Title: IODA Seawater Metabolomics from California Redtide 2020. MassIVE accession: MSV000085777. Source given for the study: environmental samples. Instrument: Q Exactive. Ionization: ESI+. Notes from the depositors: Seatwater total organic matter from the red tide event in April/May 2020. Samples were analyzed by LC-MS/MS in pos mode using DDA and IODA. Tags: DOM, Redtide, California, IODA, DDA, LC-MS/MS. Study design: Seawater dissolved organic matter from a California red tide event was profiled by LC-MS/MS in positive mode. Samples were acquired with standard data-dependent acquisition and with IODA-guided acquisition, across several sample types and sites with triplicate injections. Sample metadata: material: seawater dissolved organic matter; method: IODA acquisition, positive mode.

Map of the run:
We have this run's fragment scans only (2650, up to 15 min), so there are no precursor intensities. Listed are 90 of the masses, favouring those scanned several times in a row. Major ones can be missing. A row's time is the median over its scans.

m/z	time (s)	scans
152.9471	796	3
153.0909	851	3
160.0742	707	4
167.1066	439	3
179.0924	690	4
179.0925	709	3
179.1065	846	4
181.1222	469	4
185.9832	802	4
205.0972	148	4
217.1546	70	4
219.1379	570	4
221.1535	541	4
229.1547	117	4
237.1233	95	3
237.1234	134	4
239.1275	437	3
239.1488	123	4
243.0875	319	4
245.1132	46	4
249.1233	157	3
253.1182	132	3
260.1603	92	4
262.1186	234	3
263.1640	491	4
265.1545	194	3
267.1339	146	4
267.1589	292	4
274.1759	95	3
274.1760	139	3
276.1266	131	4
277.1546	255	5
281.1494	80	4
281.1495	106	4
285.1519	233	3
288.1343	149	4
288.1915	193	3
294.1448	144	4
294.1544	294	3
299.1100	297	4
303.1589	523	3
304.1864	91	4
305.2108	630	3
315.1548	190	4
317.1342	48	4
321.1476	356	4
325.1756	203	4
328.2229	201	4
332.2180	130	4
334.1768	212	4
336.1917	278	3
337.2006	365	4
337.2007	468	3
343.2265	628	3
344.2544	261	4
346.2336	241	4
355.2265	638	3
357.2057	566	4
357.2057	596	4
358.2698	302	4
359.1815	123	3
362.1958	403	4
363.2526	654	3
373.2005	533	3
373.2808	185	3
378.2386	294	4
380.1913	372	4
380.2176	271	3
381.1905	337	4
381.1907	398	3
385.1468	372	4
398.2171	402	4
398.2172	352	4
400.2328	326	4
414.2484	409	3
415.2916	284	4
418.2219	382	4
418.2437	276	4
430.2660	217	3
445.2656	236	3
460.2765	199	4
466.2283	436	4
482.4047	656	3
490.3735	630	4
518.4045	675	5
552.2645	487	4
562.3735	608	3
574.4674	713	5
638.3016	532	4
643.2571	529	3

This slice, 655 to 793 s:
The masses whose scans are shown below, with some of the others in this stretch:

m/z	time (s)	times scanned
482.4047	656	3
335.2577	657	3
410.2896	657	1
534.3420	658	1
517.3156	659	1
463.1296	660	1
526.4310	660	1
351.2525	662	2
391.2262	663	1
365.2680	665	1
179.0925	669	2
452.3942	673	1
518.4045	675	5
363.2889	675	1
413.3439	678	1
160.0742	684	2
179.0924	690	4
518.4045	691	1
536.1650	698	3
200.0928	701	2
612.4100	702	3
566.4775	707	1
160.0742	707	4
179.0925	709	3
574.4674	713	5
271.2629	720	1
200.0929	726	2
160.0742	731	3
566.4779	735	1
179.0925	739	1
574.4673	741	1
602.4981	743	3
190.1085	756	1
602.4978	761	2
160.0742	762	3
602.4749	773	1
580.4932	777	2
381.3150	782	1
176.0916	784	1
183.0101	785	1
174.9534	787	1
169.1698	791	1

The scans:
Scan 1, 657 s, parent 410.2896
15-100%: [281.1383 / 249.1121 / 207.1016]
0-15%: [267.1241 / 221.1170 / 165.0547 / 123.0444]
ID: The ion is C23H40NO5+. This scan alone may not settle the call. Much of the strong signal is not assigned to this ion.

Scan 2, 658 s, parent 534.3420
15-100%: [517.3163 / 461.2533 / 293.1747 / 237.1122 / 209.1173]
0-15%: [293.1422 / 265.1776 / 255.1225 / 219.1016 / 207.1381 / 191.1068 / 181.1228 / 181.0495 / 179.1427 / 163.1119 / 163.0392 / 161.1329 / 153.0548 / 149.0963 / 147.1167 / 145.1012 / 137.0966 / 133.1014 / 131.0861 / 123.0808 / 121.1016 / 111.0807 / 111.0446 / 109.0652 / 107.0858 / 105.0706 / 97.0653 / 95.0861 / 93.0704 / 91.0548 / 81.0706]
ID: C30H48NO7+; most likely C30H44O7 as [M+NH4]+. No structure assigned. Estimated probability 0.93.
Fragment ions: 517.3163 = C30H45O7+; 461.2533 = C26H37O7+; 293.1747 = C17H25O4+; 237.1122 = C13H17O4+; 209.1173 = C12H17O3+; 207.1381 = C13H19O2+; 191.1068 = C12H15O2+; 181.0495 = C9H9O4+; 153.0548 = C8H9O3+

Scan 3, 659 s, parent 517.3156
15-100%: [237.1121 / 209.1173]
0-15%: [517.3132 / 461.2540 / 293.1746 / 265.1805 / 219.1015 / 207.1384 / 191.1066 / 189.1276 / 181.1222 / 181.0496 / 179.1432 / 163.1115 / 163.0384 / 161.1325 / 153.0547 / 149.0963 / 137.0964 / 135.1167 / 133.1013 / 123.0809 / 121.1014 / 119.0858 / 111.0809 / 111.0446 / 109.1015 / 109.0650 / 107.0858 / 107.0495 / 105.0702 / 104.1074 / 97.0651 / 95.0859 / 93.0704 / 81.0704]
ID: Comes out with scan 2, and the two masses fit one molecule, C30H44O7, as [M+NH4]+ there and [M+H]+ here. That would make the ion C30H45O7+.
Fragment ions: 517.3132 = precursor; 461.2540 = C26H37O7+; 293.1746 = C17H25O4+; 237.1121 = C13H17O4+; 209.1173 = C12H17O3+; 207.1384 = C13H19O2+; 191.1066 = C12H15O2+; 181.1222 = C11H17O2+; 181.0496 = C9H9O4+; 153.0547 = C8H9O3+; 95.0859 = C7H11+

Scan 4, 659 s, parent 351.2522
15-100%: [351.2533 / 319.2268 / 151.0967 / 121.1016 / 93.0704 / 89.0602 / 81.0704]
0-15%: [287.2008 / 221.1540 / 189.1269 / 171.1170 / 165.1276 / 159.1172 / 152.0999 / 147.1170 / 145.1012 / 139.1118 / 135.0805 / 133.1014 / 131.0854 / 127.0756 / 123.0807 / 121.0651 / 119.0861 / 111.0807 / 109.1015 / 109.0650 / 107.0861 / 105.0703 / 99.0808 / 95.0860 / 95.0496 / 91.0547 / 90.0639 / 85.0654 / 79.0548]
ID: Best ion formula, uncertain: C21H35O4+. This scan alone may not settle the call. Estimated probability 0.68.
Fragment ions: 351.2533 = precursor; 319.2268 = C20H31O3+; 287.2008 = C19H27O2+; 221.1540 = C14H21O2+; 189.1269 = C13H17O+; 171.1170 = C13H15+; 165.1276 = C11H17O+; 159.1172 = C12H15+; 151.0967 = C6H15O4+; 147.1170 = C11H15+; 139.1118 = C9H15O+; 127.0756 = C7H11O2+; 121.0651 = C8H9O+; 119.0861 = C9H11+; 111.0807 = C7H11O+; 109.1015 = C8H13+; 109.0650 = C7H9O+; 107.0861 = C8H11+; 105.0703 = C8H9+; 99.0808 = C6H11O+; 95.0860 = C7H11+; 95.0496 = C6H7O+; 93.0704 = C7H9+; 91.0547 = C7H7+; 85.0654 = C5H9O+; 81.0704 = C6H9+; 79.0548 = C6H7+

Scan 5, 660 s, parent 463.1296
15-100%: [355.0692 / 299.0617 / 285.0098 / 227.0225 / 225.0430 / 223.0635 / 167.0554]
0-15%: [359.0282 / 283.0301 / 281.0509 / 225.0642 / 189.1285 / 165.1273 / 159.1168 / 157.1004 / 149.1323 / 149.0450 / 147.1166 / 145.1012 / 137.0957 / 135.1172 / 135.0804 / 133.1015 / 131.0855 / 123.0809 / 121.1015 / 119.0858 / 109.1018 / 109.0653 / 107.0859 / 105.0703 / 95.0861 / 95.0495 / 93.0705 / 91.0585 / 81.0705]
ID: Fragments with one fitting formula: 149.0450 C5H9O5+, 147.1166 C11H15+, 119.0858 C9H11+, 109.1018 C8H13+, 107.0859 C8H11+, 105.0703 C8H9+, 95.0861 C7H11+, 81.0705 C6H9+. No formula scored well. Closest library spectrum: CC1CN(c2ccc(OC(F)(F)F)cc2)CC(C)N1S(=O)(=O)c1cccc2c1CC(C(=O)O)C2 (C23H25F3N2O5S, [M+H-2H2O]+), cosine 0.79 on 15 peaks; too weak to name it.

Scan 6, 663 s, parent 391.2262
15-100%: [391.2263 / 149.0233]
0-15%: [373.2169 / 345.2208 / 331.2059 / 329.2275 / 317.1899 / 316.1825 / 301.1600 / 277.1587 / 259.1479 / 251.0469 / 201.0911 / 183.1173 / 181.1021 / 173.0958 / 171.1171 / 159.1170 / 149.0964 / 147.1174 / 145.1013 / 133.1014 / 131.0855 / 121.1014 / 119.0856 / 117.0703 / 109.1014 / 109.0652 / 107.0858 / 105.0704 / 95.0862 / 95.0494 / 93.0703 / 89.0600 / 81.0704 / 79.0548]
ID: Best ion formula, uncertain: C26H31O3+. Estimated probability 0.77.
Fragment ions: 391.2263 = precursor; 373.2169 = C26H29O2+; 345.2208 = C25H29O+; 331.2059 = C24H27O+; 329.2275 = C25H29+; 317.1899 = C23H25O+; 301.1600 = C22H21O+; 277.1587 = C20H21O+; 259.1479 = C20H19+; 201.0911 = C13H13O2+; 183.1173 = C14H15+; 181.1021 = C14H13+; 173.0958 = C12H13O+; 171.1171 = C13H15+; 159.1170 = C12H15+; 149.0964 = C10H13O+; 149.0233 = C8H5O3+; 147.1174 = C11H15+; 119.0856 = C9H11+; 117.0703 = C9H9+; 109.1014 = C8H13+; 109.0652 = C7H9O+; 107.0858 = C8H11+; 105.0704 = C8H9+; 95.0862 = C7H11+; 95.0494 = C6H7O+; 93.0703 = C7H9+; 81.0704 = C6H9+; 79.0548 = C6H7+

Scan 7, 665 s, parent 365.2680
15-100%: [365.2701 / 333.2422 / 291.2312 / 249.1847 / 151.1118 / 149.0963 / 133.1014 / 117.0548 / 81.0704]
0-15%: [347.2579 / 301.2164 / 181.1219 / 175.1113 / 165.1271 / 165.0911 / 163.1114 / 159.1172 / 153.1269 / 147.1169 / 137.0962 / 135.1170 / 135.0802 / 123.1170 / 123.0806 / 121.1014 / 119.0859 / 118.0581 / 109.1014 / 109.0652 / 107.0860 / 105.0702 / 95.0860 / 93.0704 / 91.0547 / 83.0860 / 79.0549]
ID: The ion is C22H37O4+. Estimated probability 0.97.
Fragment ions: 365.2701 = precursor; 347.2579 = C22H35O3+; 333.2422 = C21H33O3+; 301.2164 = C20H29O2+; 291.2312 = C19H31O2+; 249.1847 = C16H25O2+; 181.1219 = C11H17O2+; 175.1113 = C12H15O+; 165.1271 = C11H17O+; 165.0911 = C10H13O2+; 163.1114 = C11H15O+; 159.1172 = C12H15+; 153.1269 = C10H17O+; 151.1118 = C10H15O+; 149.0963 = C10H13O+; 147.1169 = C11H15+; 137.0962 = C9H13O+; 135.1170 = C10H15+; 123.1170 = C9H15+; 119.0859 = C9H11+; 117.0548 = C5H9O3+; 109.1014 = C8H13+; 109.0652 = C7H9O+; 107.0860 = C8H11+; 105.0702 = C8H9+; 95.0860 = C7H11+; 93.0704 = C7H9+; 91.0547 = C7H7+; 83.0860 = C6H11+; 81.0704 = C6H9+; 79.0549 = C6H7+

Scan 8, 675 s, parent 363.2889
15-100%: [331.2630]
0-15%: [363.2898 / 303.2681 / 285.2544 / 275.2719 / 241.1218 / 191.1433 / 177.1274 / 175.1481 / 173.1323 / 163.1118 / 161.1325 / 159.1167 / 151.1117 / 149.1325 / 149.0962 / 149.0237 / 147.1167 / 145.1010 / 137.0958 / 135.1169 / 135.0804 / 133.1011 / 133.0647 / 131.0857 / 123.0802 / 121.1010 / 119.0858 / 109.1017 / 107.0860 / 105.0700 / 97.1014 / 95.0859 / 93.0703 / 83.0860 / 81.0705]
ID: The ion is C23H39O3+. Estimated probability 1.00.
Fragment ions: 363.2898 = precursor; 331.2630 = C22H35O2+; 303.2681 = C21H35O+; 175.1481 = C13H19+; 163.1118 = C11H15O+; 161.1325 = C12H17+; 151.1117 = C10H15O+; 149.0962 = C10H13O+; 147.1167 = C11H15+; 135.1169 = C10H15+; 119.0858 = C9H11+; 109.1017 = C8H13+; 107.0860 = C8H11+; 95.0859 = C7H11+; 81.0705 = C6H9+

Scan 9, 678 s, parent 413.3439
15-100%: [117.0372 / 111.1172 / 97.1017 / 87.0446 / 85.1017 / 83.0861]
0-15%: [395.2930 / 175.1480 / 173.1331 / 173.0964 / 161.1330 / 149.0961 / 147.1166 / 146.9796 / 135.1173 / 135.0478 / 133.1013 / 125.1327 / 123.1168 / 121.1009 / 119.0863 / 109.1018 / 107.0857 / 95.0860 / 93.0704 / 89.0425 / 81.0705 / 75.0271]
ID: C25H49O2S+; most likely C25H48O2S as [M+H]+. No structure assigned. Estimated probability 0.94. Class: Fatty Acyls.
Fragment ions: 135.0478 = C5H11O2S+; 125.1327 = C9H17+; 117.0372 = C5H9OS+; 111.1172 = C8H15+; 109.1018 = C8H13+; 97.1017 = C7H13+; 95.0860 = C7H11+; 93.0704 = C7H9+; 89.0425 = C4H9S+; 87.0446 = C4H7O2+; 85.1017 = C6H13+; 83.0861 = C6H11+; 81.0705 = C6H9+
Structure candidates for C25H48O2S [M+H]+, most likely first: CSCCCC(=O)OCC=C(C)CCCC(C)CCCC(C)CCCC(C)C (in silico): 0.16; none of these: 0.84

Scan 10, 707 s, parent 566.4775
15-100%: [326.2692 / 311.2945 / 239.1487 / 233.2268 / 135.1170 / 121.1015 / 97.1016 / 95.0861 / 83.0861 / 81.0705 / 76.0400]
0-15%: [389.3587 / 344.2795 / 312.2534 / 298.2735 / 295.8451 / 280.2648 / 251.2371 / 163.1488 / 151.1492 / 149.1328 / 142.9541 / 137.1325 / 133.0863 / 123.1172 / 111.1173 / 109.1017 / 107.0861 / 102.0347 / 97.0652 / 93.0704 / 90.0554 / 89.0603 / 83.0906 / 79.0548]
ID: C34H64NO5+; most likely C34H63NO5 as [M+H]+. No structure assigned. Estimated probability 0.98. Class: Carboxylic acids and derivatives.
Fragment ions: 344.2795 = C19H38NO4+; 326.2692 = C19H36NO3+; 312.2534 = C18H34NO3+; 311.2945 = C20H39O2+; 298.2735 = C18H36NO2+; 251.2371 = C17H31O+; 233.2268 = C17H29+; 151.1492 = C11H19+; 149.1328 = C11H17+; 137.1325 = C10H17+; 135.1170 = C10H15+; 123.1172 = C9H15+; 111.1173 = C8H15+; 109.1017 = C8H13+; 107.0861 = C8H11+; 97.1016 = C7H13+; 97.0652 = C6H9O+; 95.0861 = C7H11+; 93.0704 = C7H9+; 90.0554 = C3H8NO2+; 83.0861 = C6H11+; 81.0705 = C6H9+; 79.0548 = C6H7+; 76.0400 = C2H6NO2+
Structure candidates for C34H63NO5 [M+H]+, most likely first: CC(C)CCCCCCCC=CCCC(=O)OC(CCCCCCCCCCCC(C)C)CC(=O)NCC(=O)O: 0.19; CCCCCC=CCCCCCCCC(=O)OC(CCCCCCCC)CCCCCCCC(=O)NCC(=O)O: 0.06; none of these: 0.75

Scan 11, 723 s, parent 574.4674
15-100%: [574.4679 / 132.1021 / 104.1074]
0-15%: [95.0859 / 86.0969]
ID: [M+H]+ of C32H63NO7; a weak lead is CCCCCCCCCCCCCCCCCCCCCC(=O)OCC(O)COC(OCC[N+](C)(C)C)C(=O)[O-] or something close to it. Estimated probability 0.53. Class: Organonitrogen compounds.
Fragment ions: 574.4679 = precursor; 132.1021 = C6H14NO2+; 104.1074 = C5H14NO+

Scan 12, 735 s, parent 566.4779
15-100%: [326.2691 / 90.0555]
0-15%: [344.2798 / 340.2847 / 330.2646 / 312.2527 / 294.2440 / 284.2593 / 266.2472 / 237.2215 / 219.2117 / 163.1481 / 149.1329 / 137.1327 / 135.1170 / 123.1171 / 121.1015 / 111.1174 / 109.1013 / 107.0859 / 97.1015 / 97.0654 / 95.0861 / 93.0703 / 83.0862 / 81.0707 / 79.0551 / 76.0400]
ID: C34H64NO5+; most likely C34H63NO5 as [M+H]+. No structure assigned. Estimated probability 0.99.
Fragment ions: 344.2798 = C19H38NO4+; 326.2691 = C19H36NO3+; 312.2527 = C18H34NO3+; 266.2472 = C17H32NO+; 237.2215 = C16H29O+; 219.2117 = C16H27+; 135.1170 = C10H15+; 97.1015 = C7H13+; 95.0861 = C7H11+; 90.0555 = C3H8NO2+; 83.0862 = C6H11+; 81.0707 = C6H9+; 76.0400 = C2H6NO2+
Structure candidates for C34H63NO5 [M+H]+, most likely first: COC(=O)CNC(=O)CC(CCCCCCCCCCC(C)C)OC(=O)CCC=CCCCCCCCC(C)C (in silico): 0.14; none of these: 0.86

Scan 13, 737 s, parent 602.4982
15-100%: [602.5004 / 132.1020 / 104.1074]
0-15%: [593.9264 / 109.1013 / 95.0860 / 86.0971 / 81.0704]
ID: Best ion formula, uncertain: C34H68NO7+. Estimated probability 0.67.
Fragment ions: 602.5004 = precursor; 132.1020 = C6H14NO2+; 104.1074 = C5H14NO+; 86.0971 = C5H12N+

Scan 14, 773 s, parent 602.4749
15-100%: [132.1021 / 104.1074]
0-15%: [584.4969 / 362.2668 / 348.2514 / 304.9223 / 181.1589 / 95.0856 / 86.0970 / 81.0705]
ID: C35H65NNaO5+; most likely C35H65NO5 as [M+Na]+. No structure assigned. Another ion of the same compound would help confirm this. Estimated probability 0.92.
Fragment ions: 362.2668 = C20H37NNaO3+; 132.1021 = C6H14NO2+; 104.1074 = C5H14NO+

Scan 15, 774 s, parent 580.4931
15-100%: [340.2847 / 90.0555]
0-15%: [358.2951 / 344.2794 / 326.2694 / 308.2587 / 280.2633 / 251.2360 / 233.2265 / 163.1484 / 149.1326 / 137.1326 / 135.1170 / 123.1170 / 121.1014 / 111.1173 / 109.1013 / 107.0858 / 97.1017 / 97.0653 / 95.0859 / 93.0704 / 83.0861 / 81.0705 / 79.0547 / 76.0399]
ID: Comes out with scan 14, and the two masses fit one molecule, C35H65NO5, as [M+Na]+ there and [M+H]+ here. So this ion is probably C35H66NO5+.
Fragment ions: 358.2951 = C20H40NO4+; 340.2847 = C20H38NO3+; 326.2694 = C19H36NO3+; 280.2633 = C18H34NO+; 233.2265 = C17H29+; 135.1170 = C10H15+; 97.1017 = C7H13+; 95.0859 = C7H11+; 90.0555 = C3H8NO2+; 83.0861 = C6H11+; 81.0705 = C6H9+

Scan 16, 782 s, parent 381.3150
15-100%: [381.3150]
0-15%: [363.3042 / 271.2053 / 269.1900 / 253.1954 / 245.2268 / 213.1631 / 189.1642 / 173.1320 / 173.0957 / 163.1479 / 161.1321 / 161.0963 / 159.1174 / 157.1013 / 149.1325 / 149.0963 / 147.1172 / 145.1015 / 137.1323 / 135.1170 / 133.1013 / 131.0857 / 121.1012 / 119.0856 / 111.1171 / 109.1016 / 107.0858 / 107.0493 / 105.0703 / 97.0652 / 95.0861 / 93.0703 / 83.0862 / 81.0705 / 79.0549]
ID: The ion is C27H41O+. Estimated probability 1.00. Class: Steroids and steroid derivatives.
Fragment ions: 381.3150 = precursor; 363.3042 = C27H39+; 271.2053 = C19H27O+; 269.1900 = C19H25O+; 253.1954 = C19H25+; 245.2268 = C18H29+; 213.1631 = C16H21+; 189.1642 = C14H21+; 173.1320 = C13H17+; 173.0957 = C12H13O+; 163.1479 = C12H19+; 161.1321 = C12H17+; 161.0963 = C11H13O+; 159.1174 = C12H15+; 157.1013 = C12H13+; 149.1325 = C11H17+; 149.0963 = C10H13O+; 147.1172 = C11H15+; 137.1323 = C10H17+; 135.1170 = C10H15+; 119.0856 = C9H11+; 111.1171 = C8H15+; 109.1016 = C8H13+; 107.0858 = C8H11+; 107.0493 = C7H7O+; 105.0703 = C8H9+; 97.0652 = C6H9O+; 95.0861 = C7H11+; 93.0703 = C7H9+; 83.0862 = C6H11+; 81.0705 = C6H9+; 79.0549 = C6H7+

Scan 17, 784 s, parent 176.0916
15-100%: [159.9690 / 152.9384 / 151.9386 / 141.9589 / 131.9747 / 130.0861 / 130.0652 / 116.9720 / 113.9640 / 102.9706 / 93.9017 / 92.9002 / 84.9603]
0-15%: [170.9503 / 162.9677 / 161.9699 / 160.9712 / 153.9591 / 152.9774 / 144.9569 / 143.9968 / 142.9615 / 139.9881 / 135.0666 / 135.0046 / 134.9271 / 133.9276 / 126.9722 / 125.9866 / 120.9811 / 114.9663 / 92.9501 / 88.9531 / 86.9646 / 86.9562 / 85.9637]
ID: C7H14NO4+; most likely C7H13NO4 as [M+H]+. No structure assigned. Much of the strong signal is not assigned to this ion.

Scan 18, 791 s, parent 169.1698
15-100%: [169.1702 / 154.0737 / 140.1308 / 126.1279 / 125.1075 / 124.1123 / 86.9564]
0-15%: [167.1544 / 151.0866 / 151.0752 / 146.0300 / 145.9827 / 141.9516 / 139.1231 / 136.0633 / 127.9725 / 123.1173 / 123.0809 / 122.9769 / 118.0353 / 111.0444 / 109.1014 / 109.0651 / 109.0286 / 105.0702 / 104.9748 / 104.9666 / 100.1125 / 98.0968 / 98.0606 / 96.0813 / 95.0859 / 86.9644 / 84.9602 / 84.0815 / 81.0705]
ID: C10H21N2+; most likely C10H20N2 as [M+H]+. No structure assigned. Estimated probability 0.90.
Fragment ions: 169.1702 = precursor; 139.1231 = C8H15N2+; 126.1279 = C8H16N+; 125.1075 = C7H13N2+; 124.1123 = C8H14N+; 98.0968 = C6H12N+; 96.0813 = C6H10N+; 95.0859 = C7H11+; 84.0815 = C5H10N+; 81.0705 = C6H9+

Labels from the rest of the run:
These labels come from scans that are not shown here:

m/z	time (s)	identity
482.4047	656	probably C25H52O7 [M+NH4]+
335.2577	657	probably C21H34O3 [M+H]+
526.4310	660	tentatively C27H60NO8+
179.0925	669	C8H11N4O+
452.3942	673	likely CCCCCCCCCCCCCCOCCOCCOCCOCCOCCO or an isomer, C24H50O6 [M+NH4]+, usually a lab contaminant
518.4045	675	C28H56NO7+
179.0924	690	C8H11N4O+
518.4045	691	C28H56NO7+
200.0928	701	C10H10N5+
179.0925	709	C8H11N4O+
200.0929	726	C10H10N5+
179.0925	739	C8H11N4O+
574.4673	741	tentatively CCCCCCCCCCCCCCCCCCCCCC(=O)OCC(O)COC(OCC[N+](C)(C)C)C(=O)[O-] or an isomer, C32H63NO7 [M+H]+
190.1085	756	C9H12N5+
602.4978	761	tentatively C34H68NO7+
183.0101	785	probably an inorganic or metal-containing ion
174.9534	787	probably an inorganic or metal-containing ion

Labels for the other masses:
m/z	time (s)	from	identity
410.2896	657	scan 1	probably C23H40NO5+ (the spectrum may be mixed)
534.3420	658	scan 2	probably C30H44O7 [M+NH4]+
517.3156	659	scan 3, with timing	probably [M+H]+ of the molecule that gives 534.3420 (C30H44O7)
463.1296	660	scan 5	unknown
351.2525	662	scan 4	tentatively C21H35O4+
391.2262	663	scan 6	tentatively C26H31O3+
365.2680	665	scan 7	C22H37O4+
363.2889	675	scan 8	C23H39O3+
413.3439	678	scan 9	probably C25H48O2S [M+H]+
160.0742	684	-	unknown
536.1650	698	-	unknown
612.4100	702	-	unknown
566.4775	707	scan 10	probably C34H63NO5 [M+H]+
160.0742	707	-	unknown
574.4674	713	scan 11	tentatively CCCCCCCCCCCCCCCCCCCCCC(=O)OCC(O)COC(OCC[N+](C)(C)C)C(=O)[O-] or an isomer, C32H63NO7 [M+H]+
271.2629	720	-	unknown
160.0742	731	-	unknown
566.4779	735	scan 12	probably C34H63NO5 [M+H]+
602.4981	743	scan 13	tentatively C34H68NO7+
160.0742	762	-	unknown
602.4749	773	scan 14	probably C35H65NO5 [M+Na]+
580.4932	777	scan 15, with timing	probably [M+H]+ of the molecule that gives 602.4749 (C35H65NO5)
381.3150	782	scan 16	C27H41O+
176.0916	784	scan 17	probably C7H13NO4 [M+H]+ (the spectrum may be mixed)
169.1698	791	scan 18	probably C10H20N2 [M+H]+

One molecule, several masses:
- At 658 s, 2 masses probably come from one molecule, C30H44O7: 534.3420 [M+NH4]+ and 517.3156 [M+H]+.
- At 773 s, 2 masses probably come from one molecule, C35H65NO5: 602.4749 [M+Na]+ and 580.4932 [M+H]+.